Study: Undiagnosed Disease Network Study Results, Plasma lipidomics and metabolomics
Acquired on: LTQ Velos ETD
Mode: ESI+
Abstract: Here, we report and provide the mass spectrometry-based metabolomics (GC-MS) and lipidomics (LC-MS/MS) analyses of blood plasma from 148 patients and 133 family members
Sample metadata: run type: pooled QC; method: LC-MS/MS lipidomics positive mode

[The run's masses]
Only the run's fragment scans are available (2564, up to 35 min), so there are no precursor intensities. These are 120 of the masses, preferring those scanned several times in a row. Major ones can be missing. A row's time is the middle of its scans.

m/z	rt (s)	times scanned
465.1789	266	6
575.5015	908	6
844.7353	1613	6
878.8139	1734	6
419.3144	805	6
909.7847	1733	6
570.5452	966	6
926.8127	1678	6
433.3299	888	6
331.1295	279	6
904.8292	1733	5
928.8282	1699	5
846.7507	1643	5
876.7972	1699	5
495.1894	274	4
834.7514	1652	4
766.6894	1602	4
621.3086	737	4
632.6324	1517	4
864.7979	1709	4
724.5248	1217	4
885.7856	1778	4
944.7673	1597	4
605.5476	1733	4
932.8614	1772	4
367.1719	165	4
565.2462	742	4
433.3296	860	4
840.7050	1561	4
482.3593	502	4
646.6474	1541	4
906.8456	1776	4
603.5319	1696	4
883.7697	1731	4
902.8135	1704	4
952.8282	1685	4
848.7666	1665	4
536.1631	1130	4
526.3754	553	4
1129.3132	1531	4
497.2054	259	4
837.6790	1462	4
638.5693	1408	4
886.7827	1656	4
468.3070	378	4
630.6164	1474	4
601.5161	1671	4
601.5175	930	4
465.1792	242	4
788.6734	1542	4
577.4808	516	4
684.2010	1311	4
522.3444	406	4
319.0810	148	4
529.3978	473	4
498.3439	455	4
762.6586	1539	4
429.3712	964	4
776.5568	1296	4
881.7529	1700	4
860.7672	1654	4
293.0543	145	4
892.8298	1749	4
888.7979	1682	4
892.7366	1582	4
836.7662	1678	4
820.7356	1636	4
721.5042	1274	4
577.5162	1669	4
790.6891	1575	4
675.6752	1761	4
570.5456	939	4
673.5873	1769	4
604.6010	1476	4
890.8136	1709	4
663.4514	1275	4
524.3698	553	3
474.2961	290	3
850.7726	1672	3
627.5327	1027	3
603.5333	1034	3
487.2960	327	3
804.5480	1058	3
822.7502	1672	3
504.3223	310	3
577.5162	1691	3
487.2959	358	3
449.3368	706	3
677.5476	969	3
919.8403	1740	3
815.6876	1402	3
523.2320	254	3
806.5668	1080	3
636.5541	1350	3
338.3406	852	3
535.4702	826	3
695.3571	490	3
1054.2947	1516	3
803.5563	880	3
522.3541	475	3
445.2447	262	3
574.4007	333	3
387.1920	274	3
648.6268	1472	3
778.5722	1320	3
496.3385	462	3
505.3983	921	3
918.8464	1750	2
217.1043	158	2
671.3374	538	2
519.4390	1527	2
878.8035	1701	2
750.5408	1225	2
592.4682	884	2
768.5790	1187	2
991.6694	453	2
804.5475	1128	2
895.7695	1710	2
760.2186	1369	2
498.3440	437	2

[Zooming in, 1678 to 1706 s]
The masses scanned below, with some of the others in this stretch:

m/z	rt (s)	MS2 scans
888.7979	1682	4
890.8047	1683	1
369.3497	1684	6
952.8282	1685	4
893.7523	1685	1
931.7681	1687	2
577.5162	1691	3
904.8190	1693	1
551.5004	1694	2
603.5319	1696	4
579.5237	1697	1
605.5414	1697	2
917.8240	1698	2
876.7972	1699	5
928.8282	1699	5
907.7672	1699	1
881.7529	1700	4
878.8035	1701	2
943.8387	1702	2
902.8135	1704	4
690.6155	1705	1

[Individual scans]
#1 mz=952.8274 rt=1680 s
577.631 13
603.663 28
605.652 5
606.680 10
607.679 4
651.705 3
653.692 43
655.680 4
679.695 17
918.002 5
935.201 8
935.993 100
Tentative composition C61H110NO6+. A better scan would help confirm this.

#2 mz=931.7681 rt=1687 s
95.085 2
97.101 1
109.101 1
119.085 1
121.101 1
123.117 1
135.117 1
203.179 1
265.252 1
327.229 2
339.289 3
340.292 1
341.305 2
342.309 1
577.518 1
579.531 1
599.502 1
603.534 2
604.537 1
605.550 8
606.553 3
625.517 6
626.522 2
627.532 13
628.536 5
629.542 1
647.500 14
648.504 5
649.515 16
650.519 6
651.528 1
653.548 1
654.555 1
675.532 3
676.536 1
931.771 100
Assigned product ions: 647.500 C41H68NaO4+, 605.550 C39H73O4+, 339.289 C21H39O3+. Likely formula C59H104O6 ([M+Na]+, ion C59H104NaO6+). Class: Glycerolipids.

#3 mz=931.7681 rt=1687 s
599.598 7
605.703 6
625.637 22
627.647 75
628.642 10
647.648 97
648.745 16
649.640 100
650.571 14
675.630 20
The ion is C59H104NaO6+. A better scan would help confirm this.

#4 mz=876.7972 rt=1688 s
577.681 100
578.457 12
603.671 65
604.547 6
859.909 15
The ion is C55H106NO6+. A better scan would help confirm this.

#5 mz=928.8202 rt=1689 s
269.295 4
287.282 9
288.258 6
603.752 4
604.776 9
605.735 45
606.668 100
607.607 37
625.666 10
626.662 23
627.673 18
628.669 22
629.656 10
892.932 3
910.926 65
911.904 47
Tentative composition C59H108NO6+. The selected precursor is its M+2 isotope peak.

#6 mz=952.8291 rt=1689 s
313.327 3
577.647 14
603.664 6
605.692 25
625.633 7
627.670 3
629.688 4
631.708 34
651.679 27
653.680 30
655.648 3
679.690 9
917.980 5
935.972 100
Peaks explained: 653.680 C43H89O3+, 631.708 C45H91+. Tentative composition C61H110NO6+.

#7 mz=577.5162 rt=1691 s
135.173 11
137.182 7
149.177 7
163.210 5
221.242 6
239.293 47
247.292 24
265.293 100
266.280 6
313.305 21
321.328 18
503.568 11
The ion is C37H69O4+. A better scan would help confirm this.

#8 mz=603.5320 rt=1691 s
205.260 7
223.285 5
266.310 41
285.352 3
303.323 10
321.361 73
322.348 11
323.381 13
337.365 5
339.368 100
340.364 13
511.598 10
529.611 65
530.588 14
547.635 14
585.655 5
Tentative composition C39H71O4+. A better scan would help confirm this.

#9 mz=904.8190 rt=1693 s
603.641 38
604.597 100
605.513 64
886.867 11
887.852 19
The ion is C57H108NO6+. The selected precursor is its M+2 isotope peak.

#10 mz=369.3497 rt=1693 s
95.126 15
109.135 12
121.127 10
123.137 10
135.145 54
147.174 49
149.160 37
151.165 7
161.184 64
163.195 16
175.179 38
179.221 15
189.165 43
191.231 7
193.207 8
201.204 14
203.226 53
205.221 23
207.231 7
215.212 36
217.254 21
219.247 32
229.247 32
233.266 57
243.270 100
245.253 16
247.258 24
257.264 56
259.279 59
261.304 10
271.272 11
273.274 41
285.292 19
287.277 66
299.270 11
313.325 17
The ion is C27H45+. A better scan would help confirm this. Some main peaks are unassigned, so the spectrum may be mixed.

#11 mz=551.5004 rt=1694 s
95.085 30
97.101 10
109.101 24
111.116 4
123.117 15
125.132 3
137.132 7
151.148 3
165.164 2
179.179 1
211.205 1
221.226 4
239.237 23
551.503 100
Fragments: 109.101 C8H13+, 95.085 C7H11+. The ion is C35H67O4+. Class: Glycerolipids.

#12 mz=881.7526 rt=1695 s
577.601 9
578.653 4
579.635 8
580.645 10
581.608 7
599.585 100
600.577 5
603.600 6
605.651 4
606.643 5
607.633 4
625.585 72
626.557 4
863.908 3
The ion is C55H102NaO6+. A better scan would help confirm this.

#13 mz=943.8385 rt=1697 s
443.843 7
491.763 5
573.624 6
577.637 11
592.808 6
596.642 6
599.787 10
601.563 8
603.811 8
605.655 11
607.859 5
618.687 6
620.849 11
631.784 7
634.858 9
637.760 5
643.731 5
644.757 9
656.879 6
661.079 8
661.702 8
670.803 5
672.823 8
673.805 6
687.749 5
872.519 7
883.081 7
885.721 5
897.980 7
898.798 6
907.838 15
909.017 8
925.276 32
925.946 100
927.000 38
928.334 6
Tentative composition C59H111N2O6+. Another ion of the same compound would help confirm this.

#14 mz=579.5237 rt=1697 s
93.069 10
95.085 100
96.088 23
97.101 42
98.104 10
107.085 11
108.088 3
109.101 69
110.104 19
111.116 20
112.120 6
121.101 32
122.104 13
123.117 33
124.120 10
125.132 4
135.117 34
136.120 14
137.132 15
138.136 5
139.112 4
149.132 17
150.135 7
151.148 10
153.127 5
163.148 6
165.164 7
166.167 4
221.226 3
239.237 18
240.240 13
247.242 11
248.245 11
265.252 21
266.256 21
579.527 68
Small ions: 135.117 C10H15+, 123.117 C9H15+, 109.101 C8H13+, 97.101 C7H13+, 95.085 C7H11+. Candidate ion formulas, none certain: C39H67N2O+ 0.10.

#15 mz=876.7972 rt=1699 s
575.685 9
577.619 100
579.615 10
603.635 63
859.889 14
The ion is C55H106NO6+. A better scan would help confirm this.

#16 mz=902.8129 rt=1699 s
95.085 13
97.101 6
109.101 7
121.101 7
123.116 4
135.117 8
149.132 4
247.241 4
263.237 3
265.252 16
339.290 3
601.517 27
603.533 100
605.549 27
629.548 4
Fragments: 605.549 C39H73O4+, 603.533 C39H71O4+, 601.517 C39H69O4+. Lipid: TG 54:3 (C57H104O6, [M+NH4]+).

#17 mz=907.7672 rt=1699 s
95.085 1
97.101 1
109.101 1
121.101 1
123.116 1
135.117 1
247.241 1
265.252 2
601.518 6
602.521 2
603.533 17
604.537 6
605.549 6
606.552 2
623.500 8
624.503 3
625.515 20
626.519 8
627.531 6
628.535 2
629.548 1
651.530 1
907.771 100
Elutes with scan 16, and together they fit one molecule, C57H104O6, as [M+NH4]+ there and [M+Na]+ here. The ion is then C57H104NaO6+.

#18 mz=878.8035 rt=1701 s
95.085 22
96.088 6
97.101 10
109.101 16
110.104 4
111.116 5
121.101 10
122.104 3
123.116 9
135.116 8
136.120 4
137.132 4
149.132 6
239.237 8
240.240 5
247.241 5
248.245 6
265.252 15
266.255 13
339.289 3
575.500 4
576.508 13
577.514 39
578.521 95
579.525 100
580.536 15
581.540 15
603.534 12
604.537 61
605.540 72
Tentative composition C55H106NO6+. The selected precursor is its M+2 isotope peak.

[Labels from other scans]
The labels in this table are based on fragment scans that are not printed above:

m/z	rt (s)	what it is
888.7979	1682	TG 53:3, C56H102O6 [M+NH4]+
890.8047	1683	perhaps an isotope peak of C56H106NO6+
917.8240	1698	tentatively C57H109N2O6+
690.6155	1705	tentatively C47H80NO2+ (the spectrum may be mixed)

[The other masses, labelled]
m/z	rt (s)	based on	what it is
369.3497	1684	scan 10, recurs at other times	probably C27H45+ (the spectrum may be mixed) (perhaps background, or a peak's tail)
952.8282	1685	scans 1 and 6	tentatively C61H110NO6+
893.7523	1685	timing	probably [M+Na]+ of the molecule that gives 888.7979 (TG 53:3)
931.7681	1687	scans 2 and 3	probably C59H104O6 [M+Na]+
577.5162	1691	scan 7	probably C37H69O4+
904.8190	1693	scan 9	perhaps an isotope peak of C57H108NO6+
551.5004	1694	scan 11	C35H67O4+
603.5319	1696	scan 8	tentatively C39H71O4+
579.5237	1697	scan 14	not assigned
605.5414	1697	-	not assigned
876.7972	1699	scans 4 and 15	probably C55H106NO6+
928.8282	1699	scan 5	perhaps an isotope peak of C59H108NO6+
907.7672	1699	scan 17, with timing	probably [M+Na]+ of the molecule that gives 902.8135 (TG 54:3)
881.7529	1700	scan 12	probably C55H102NaO6+
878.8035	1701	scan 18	perhaps an isotope peak of C55H106NO6+
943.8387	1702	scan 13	tentatively C59H111N2O6+
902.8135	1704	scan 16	TG 54:3, C57H104O6 [M+NH4]+

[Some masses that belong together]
- At 1682 s, 2 masses probably come from one molecule, TG 53:3 (C56H102O6): 888.7979 [M+NH4]+ and 893.7523 [M+Na]+.
- At 1704 s, 2 masses probably come from one molecule, TG 54:3 (C57H104O6): 902.8135 [M+NH4]+ and 907.7672 [M+Na]+.